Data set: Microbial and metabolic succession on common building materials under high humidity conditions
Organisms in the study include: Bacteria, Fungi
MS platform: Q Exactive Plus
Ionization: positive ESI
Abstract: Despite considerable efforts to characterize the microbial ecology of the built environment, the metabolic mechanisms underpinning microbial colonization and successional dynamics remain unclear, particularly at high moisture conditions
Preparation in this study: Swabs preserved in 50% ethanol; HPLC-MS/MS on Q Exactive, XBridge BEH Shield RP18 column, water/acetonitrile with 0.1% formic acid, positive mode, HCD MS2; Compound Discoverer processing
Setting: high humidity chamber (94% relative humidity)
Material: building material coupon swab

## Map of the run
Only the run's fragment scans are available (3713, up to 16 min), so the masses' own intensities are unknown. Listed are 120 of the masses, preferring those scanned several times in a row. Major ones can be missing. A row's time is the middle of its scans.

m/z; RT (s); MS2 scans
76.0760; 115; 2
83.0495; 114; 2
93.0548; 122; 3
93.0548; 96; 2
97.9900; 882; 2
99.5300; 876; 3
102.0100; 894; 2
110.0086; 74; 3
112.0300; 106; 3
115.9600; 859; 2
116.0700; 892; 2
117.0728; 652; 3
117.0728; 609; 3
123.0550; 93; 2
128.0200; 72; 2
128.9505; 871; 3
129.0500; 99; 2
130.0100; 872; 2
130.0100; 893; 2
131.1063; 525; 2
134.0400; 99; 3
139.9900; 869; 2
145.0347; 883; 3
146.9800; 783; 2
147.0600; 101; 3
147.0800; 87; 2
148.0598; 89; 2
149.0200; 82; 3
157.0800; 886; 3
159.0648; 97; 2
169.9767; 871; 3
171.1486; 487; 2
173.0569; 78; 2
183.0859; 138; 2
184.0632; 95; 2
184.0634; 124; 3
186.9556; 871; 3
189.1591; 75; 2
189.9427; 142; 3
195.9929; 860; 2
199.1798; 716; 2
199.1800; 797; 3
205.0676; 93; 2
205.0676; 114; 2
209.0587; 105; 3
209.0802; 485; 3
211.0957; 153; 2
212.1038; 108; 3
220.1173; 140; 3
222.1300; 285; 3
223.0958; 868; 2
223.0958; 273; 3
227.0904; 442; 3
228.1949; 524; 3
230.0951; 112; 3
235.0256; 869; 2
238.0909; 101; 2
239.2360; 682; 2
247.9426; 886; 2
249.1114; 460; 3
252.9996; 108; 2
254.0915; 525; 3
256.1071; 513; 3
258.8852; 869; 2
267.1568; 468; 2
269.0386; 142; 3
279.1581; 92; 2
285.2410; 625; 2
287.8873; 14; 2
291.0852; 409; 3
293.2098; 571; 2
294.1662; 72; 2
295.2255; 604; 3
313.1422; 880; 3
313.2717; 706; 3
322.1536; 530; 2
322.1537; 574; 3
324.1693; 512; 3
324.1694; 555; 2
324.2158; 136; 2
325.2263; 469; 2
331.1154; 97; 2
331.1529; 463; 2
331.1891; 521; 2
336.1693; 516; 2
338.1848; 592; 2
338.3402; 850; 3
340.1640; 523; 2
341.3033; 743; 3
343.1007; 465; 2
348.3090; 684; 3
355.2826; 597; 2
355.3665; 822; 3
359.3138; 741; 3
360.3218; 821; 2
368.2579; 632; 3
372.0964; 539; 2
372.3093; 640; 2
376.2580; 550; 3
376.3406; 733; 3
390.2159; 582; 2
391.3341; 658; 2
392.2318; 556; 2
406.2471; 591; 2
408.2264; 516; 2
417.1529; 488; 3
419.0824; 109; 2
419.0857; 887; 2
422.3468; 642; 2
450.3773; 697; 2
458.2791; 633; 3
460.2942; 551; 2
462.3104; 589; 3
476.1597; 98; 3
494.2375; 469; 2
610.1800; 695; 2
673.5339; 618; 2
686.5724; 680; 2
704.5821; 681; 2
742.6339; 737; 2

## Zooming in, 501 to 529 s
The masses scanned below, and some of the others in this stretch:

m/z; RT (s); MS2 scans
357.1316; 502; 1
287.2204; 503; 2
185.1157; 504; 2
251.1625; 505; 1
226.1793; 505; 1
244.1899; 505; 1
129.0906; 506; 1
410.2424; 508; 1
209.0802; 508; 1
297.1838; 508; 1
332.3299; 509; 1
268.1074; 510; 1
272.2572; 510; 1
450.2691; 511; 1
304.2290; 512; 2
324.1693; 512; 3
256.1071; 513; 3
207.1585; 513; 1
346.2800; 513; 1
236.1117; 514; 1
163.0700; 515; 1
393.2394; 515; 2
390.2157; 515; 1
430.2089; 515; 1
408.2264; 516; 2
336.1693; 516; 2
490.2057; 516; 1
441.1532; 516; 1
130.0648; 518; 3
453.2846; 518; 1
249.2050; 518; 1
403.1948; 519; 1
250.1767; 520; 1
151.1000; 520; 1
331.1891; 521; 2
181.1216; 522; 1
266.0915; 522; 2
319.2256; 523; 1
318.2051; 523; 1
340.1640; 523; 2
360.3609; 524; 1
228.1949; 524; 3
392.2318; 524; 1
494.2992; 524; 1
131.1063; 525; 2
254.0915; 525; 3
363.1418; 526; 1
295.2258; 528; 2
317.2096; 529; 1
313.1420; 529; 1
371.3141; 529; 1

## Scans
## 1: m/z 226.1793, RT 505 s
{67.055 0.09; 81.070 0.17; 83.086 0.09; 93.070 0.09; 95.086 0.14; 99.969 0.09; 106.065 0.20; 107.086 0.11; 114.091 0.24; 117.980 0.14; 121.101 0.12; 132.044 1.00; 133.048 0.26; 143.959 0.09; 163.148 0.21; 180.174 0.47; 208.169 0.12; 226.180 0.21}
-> The ion is C13H24NO2+. (p = 0.93).
Annotated peaks: 67.055 C5H7+; 81.070 C6H9+; 83.086 C6H11+; 93.070 C7H9+; 95.086 C7H11+; 106.065 C7H8N+; 107.086 C8H11+; 114.091 C6H12NO+; 121.101 C9H13+; 163.148 C12H19+ loss of CH5NO2; 180.174 C12H22N+ loss of CH2O2; 208.169 C13H22NO+ loss of H2O; 226.180 C13H24NO2+ precursor

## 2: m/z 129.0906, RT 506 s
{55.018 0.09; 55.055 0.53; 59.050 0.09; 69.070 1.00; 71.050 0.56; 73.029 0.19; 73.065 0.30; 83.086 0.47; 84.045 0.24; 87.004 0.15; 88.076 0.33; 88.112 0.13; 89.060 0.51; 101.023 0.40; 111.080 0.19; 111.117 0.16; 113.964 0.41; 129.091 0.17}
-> Ion C7H13O2+, likely [M+H]+ of C7H12O2; structure open. (p = 0.88).
Annotated peaks: 55.018 C3H3O+ loss of C4H10O; 55.055 C4H7+ loss of C3H6O2; 59.050 C3H7O+ loss of C4H6O; 69.070 C5H9+ loss of C2H4O2; 71.050 C4H7O+ loss of C3H6O; 73.029 C3H5O2+ loss of C4H8; 73.065 C4H9O+ loss of C3H4O; 83.086 C6H11+ loss of CH2O2; 111.080 C7H11O+ loss of H2O; 129.091 C7H13O2+ precursor

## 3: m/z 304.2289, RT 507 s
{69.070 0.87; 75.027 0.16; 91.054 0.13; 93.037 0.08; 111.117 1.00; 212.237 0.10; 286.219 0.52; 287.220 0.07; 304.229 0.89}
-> Ranked ion formulas (unconfirmed): C16H34NO2S+ 0.48. Mass differences fit H2O to 286.219. Fragments with one fitting formula: 111.117 C8H15+, 91.054 C7H7+, 69.070 C5H9+.

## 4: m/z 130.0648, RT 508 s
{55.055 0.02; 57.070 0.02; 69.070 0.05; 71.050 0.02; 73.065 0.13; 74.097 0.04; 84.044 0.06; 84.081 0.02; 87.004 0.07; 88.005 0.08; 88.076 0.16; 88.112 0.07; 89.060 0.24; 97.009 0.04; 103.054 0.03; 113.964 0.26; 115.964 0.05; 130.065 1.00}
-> Best ion formula, uncertain: C9H8N+. Possibly formed in the source.

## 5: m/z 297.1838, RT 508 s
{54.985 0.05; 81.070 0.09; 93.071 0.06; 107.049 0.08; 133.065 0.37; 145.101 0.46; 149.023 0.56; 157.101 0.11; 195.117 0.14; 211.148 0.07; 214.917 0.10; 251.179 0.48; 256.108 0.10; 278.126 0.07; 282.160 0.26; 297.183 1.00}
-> Best ion formula, uncertain: C20H25O2+. (p = 0.75).
Annotated peaks: 81.070 C6H9+; 93.071 C7H9+; 107.049 C7H7O+; 133.065 C9H9O+; 145.101 C11H13+; 157.101 C12H13+; 195.117 C15H15+; 211.148 C16H19+ loss of C4H6O2; 251.179 C19H23+ loss of CH2O2; 282.160 C19H22O2+•; 297.183 C20H25O2+ precursor

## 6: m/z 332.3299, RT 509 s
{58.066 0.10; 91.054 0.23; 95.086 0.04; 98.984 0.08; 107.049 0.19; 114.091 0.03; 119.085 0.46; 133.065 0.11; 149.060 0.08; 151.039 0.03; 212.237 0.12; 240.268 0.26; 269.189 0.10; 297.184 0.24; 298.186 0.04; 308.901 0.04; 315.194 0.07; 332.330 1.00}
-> The ion is C23H42N+. (p = 0.94).
Annotated peaks: 58.066 C3H8N+; 91.054 C7H7+; 95.086 C7H11+; 119.085 C9H11+; 212.237 C14H30N+; 240.268 C16H34N+ loss of C7H8; 332.330 C23H42N+ precursor

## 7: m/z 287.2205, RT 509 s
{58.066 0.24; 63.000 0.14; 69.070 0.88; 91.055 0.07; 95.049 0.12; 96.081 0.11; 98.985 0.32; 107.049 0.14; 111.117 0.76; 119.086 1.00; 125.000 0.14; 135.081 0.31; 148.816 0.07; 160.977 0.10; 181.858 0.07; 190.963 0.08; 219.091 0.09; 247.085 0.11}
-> The ion is C16H31O4+. This scan alone may not settle the call. (p = 0.95).
Annotated peaks: 69.070 C5H9+; 91.055 C7H7+; 95.049 C6H7O+; 107.049 C7H7O+; 111.117 C8H15+; 119.086 C9H11+; 135.081 C9H11O+

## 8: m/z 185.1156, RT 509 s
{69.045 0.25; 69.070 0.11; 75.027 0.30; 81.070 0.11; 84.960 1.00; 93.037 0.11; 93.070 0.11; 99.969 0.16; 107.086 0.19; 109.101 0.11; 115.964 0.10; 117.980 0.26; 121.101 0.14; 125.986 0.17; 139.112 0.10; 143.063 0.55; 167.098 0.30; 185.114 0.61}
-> Mass differences fit CH2O2 + H2O to 121.101. Fragments with one fitting formula: 139.112 C9H15O+, 121.101 C9H13+, 109.101 C8H13+, 107.086 C8H11+, 93.070 C7H9+.

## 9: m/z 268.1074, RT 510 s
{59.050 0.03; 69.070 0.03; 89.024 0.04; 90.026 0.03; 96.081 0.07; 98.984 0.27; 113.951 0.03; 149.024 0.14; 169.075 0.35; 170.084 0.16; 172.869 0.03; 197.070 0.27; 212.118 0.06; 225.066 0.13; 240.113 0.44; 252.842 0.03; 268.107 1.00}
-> Ion C15H14N3O2+, likely [M+H]+ of C15H13N3O2; structure open. This scan alone may not settle the call. (p = 0.76).
Annotated peaks: 59.050 C3H7O+; 69.070 C5H9+; 169.075 C11H9N2+ loss of C4H5NO2; 170.084 C11H10N2+•; 197.070 C12H9N2O+ loss of C3H5NO; 212.118 C13H14N3+ loss of C2O2; 225.066 C13H9N2O2+ loss of C2H5N; 240.113 C14H14N3O+ loss of CO; 268.107 C15H14N3O2+ precursor

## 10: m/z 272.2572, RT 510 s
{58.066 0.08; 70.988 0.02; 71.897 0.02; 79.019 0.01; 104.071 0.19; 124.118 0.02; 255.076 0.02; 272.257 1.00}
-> Ion C16H34NO2+, likely [M+H]+ of C16H33NO2; structure open. (p = 0.74).
Annotated peaks: 58.066 C3H8N+; 104.071 C4H10NO2+; 272.257 C16H34NO2+ precursor

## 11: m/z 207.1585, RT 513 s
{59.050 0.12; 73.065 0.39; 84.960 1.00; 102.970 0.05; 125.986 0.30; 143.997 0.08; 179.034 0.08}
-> Ion C10H23O4+, likely [M+H]+ of C10H22O4; structure open. Much of the strong signal is not assigned to this ion.

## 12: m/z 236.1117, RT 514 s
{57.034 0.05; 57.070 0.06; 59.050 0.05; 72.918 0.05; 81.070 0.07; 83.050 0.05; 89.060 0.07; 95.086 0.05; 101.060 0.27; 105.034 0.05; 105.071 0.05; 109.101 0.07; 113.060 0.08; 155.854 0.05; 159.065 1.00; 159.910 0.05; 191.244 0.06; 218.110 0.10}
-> [M+NH4]+ of C9H14O6, probably triacetin, CC(=O)OCC(COC(C)=O)OC(C)=O. (p = 0.71).
Ranked candidates for C9H14O6 [M+NH4]+: triacetin, CC(=O)OCC(COC(C)=O)OC(C)=O, p=0.71; 1,1-diacetyloxypropan-2-yl acetate, CC(=O)OC(C)C(OC(C)=O)OC(C)=O, p=0.06; not listed, p=0.23
Annotated peaks: 57.034 C3H5O+; 57.070 C4H9+; 59.050 C3H7O+; 81.070 C6H9+; 83.050 C5H7O+; 89.060 C4H9O2+; 95.086 C7H11+; 101.060 C5H9O2+; 105.034 C7H5O+; 109.101 C8H13+; 113.060 C6H9O2+; 159.065 C7H11O4+ loss of C2H7NO2

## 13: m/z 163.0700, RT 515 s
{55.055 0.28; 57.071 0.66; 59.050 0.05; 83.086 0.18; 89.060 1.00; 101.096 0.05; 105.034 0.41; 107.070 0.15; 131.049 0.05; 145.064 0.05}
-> Fragments with one fitting formula: 107.070 C4H11O3+, 89.060 C4H9O2+. Often a marker: 89.060 (polyethylene glycol unit); isomers are possible.

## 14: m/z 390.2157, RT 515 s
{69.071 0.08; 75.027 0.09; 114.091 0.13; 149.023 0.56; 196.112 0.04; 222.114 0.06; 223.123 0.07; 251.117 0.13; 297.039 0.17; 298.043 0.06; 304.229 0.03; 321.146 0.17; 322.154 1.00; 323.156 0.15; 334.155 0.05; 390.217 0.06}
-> Ion C24H28N3O2+, likely [M+H]+ of C24H27N3O2; structure open. This scan alone may not settle the call. (p = 0.72).
Annotated peaks: 69.071 C5H9+; 114.091 C6H12NO+; 223.123 C15H15N2+; 251.117 C16H15N2O+; 321.146 C19H19N3O2+•; 322.154 C19H20N3O2+ loss of C5H8; 334.155 C20H20N3O2+ loss of C4H8; 390.217 C24H28N3O2+ precursor

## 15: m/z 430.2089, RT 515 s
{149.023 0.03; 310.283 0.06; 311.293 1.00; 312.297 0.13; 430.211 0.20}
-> The ion is C24H29N3NaO3+. This ion alone may not settle the call. Much of the strong signal is not assigned to this ion.

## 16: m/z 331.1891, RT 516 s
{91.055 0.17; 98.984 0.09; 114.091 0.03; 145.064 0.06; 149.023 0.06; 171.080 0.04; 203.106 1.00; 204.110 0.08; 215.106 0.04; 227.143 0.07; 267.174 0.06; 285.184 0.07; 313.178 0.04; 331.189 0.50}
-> [M+H]+ of C20H26O4, probably 15-Hydroxy-7-oxodehydroabietic acid, CC(C)(O)c1ccc2c(c1)C(=O)CC1C(C)(C(=O)O)CCCC21C. (p = 0.70). Class: Prenol lipids.
Ranked candidates for C20H26O4 [M+H]+: 15-Hydroxy-7-oxodehydroabietic acid, CC(C)(O)c1ccc2c(c1)C(=O)CC1C(C)(C(=O)O)CCCC21C, p=0.70; not listed, p=0.30
Annotated peaks: 91.055 C7H7+; 145.064 C10H9O+; 149.023 C8H5O3+; 203.106 C13H15O2+; 227.143 C16H19O+; 267.174 C19H23O+ loss of CH2O2 + H2O; 285.184 C19H25O2+ loss of CH2O2; 313.178 C20H25O3+ loss of H2O; 331.189 C20H27O4+ precursor

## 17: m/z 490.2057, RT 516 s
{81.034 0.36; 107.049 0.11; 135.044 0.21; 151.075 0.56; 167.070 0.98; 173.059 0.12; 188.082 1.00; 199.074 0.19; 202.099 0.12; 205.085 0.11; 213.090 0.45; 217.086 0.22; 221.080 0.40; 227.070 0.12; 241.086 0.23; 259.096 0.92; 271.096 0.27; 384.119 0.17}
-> Likely calcium adduct ion: CaC16H39N4O8Cl+. (p = 0.55)

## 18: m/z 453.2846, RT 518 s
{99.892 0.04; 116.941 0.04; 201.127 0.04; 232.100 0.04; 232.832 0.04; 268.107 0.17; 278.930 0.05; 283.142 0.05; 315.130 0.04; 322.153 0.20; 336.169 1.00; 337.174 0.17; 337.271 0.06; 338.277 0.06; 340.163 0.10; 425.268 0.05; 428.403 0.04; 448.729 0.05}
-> Best ion formula, uncertain: C26H37N4O3+. (p = 0.78).
Annotated peaks: 201.127 C14H17O+; 268.107 C15H14N3O2+; 283.142 C17H19N2O2+; 322.153 C19H20N3O2+; 336.169 C20H22N3O2+

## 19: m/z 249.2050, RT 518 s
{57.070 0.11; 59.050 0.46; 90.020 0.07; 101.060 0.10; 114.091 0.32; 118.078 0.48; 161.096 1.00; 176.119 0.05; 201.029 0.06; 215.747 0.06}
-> Fragments with one fitting formula: 59.050 C3H7O+, 57.070 C4H9+.

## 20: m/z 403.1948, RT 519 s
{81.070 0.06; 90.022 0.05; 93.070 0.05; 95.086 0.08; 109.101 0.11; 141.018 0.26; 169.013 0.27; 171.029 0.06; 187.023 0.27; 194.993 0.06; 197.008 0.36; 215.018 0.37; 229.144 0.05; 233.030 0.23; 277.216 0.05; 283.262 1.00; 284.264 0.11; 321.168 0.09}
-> Best ion formula, uncertain: C19H31O9+. This ion alone may not settle the call. (p = 0.60).
Annotated peaks: 81.070 C6H9+; 93.070 C7H9+; 95.086 C7H11+; 109.101 C8H13+; 141.018 C6H5O4+; 169.013 C7H5O5+; 171.029 C7H7O5+; 187.023 C7H7O6+; 197.008 C8H5O6+; 215.018 C8H7O7+; 229.144 C12H21O4+; 233.030 C8H9O8+; 321.168 C18H25O5+

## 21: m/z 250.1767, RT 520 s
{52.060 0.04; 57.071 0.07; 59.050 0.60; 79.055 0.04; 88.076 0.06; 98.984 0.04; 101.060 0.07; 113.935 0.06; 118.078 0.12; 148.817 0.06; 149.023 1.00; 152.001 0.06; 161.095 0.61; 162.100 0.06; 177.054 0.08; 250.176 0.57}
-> The ion is C13H25NNaO2+. This ion alone may not settle the call. Much of the strong signal is not assigned to this ion.

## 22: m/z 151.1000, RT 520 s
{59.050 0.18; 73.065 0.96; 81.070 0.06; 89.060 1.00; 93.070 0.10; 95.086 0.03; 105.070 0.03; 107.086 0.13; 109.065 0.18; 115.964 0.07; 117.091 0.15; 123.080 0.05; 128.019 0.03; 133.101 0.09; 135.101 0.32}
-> Fragments with one fitting formula: 123.080 C8H11O+, 109.065 C7H9O+, 107.086 C8H11+, 93.070 C7H9+, 81.070 C6H9+.

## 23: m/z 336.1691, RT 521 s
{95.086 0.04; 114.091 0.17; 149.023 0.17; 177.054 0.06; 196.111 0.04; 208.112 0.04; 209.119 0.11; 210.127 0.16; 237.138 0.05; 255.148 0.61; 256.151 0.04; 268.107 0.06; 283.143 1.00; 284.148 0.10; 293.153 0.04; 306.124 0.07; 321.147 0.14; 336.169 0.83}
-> Ranked ion formulas (unconfirmed): C20H22N3O2+ 0.76. The first would be C20H21N3O2 as [M+H]+. Under C20H22N3O2+: assigned product ions: 306.124 C18H16N3O2+, 283.143 C17H19N2O2+, 268.107 C15H14N3O2+, 255.148 C16H19N2O+, 237.138 C16H17N2+, 210.127 C15H16N+, 114.091 C6H12NO+, 95.086 C7H11+.

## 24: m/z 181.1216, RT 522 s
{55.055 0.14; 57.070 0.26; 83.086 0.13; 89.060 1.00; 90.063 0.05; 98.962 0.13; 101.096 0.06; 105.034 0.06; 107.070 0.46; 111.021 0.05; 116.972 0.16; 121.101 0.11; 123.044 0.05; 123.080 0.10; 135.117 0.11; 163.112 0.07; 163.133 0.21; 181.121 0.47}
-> Ion C11H17O2+, likely [M+H]+ of C11H16O2; structure open. (p = 0.80).
Ranked candidates for C11H16O2 [M+H]+: Dihydroactinidiolide, CC1(C)CCCC2(C)OC(=O)C=C12, p=0.06; CC1=C(C)C2(C)CC(=O)OC2(C)C1, p=0.05; not listed, p=0.89
Annotated peaks: 55.055 C4H7+; 57.070 C4H9+; 83.086 C6H11+ loss of C5H6O2; 101.096 C6H13O+ loss of C5H4O; 121.101 C9H13+ loss of C2H4O2; 123.044 C7H7O2+ loss of C4H10; 123.080 C8H11O+ loss of C3H6O; 135.117 C10H15+ loss of CH2O2; 163.112 C11H15O+ loss of H2O; 181.121 C11H17O2+ precursor

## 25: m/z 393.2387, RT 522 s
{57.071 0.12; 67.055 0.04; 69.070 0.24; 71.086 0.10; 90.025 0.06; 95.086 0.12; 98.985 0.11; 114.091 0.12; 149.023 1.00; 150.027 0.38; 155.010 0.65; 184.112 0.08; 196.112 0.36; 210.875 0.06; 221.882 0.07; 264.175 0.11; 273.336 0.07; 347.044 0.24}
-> Tentatively CPA(16:0/0:0), CCCCCCCCCCCCCCCC(=O)OCC1COP(=O)(O)O1 or a related isomer (C19H37O6P, [M+H]+). (p = 0.50). Class: Glycerophospholipids.
Ranked candidates for C19H37O6P [M+H]+: CPA(16:0/0:0), CCCCCCCCCCCCCCCC(=O)OCC1COP(=O)(O)O1, p=0.31; not listed, p=0.69
Annotated peaks: 57.071 C4H9+; 67.055 C5H7+; 69.070 C5H9+; 71.086 C5H11+; 95.086 C7H11+; 98.985 H4O4P+; 149.023 C8H5O3+; 155.010 C3H8O5P+

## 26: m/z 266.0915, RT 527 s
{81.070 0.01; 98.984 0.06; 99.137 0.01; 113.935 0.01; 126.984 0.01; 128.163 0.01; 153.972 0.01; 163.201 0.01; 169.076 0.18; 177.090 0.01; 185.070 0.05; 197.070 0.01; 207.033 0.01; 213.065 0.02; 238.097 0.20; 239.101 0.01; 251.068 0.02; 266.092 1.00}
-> The ion is C15H12N3O2+. Possibly formed in the source. (p = 0.97).
Annotated peaks: 169.076 C11H9N2+ loss of C4H3NO2; 185.070 C11H9N2O+ loss of C4H3NO; 197.070 C12H9N2O+ loss of C3H3NO; 213.065 C12H9N2O2+ loss of C3H3N; 238.097 C14H12N3O+ loss of CO; 266.092 C15H12N3O2+ precursor

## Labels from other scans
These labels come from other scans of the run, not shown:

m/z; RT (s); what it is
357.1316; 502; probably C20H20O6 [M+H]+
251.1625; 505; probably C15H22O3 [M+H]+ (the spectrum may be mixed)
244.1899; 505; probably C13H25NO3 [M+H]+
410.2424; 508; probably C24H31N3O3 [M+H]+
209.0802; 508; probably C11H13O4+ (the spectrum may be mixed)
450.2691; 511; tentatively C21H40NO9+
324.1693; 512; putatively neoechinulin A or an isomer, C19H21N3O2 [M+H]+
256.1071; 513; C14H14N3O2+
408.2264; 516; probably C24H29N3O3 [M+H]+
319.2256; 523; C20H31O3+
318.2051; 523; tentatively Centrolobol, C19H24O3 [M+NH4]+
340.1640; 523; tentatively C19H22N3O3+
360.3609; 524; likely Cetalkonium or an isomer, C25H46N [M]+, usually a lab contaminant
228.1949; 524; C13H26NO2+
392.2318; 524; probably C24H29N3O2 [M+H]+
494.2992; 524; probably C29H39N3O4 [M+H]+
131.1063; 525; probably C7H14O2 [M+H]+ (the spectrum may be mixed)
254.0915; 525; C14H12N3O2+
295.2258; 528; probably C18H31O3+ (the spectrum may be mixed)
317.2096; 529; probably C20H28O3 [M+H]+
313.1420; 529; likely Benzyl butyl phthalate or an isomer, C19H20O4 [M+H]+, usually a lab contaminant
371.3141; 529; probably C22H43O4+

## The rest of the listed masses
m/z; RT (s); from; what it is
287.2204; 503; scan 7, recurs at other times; probably C16H31O4+ (perhaps background, or a peak's tail)
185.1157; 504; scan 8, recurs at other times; no label (perhaps background, or a peak's tail)
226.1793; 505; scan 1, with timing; probably [M+H-H2O]+ of the molecule that gives 244.1899 (C13H25NO3)
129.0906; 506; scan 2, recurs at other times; probably C7H12O2 [M+H]+ (perhaps background, or a peak's tail)
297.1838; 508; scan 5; tentatively C20H25O2+
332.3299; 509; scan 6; C23H42N+
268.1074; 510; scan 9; probably C15H13N3O2 [M+H]+
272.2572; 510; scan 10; probably C16H33NO2 [M+H]+
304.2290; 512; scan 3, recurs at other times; no label (perhaps background, or a peak's tail)
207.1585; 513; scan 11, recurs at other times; probably C10H22O4 [M+H]+ (the spectrum may be mixed) (perhaps background, or a peak's tail)
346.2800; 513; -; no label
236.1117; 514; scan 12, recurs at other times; likely triacetin, C9H14O6 [M+NH4]+ (perhaps background, or a peak's tail)
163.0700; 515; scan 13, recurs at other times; no label (perhaps background, or a peak's tail)
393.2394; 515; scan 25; tentatively CPA(16:0/0:0) or an isomer, C19H37O6P [M+H]+
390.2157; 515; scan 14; probably C24H27N3O2 [M+H]+
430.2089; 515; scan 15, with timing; probably [M+Na]+ of the molecule that gives 408.2264 (C24H29N3O3)
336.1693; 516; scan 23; no label
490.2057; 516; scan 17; probably a calcium adduct ion
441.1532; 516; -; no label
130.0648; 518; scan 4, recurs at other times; tentatively C9H8N+ (perhaps background, or a peak's tail)
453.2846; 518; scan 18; tentatively C26H37N4O3+
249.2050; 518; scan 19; no label
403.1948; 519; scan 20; tentatively C19H31O9+
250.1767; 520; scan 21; probably C13H25NNaO2+ (the spectrum may be mixed)
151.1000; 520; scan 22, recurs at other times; no label (perhaps background, or a peak's tail)
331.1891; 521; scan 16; likely 15-Hydroxy-7-oxodehydroabietic acid, C20H26O4 [M+H]+
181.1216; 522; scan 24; probably C11H16O2 [M+H]+
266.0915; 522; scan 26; C15H12N3O2+
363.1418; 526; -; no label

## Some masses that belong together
- At 505 s, 2 masses probably come from one molecule, C13H25NO3: 244.1899 [M+H]+ and 226.1793 [M+H-H2O]+.
- At 516 s, 2 masses probably come from one molecule, C24H29N3O3: 408.2264 [M+H]+ and 430.2089 [M+Na]+.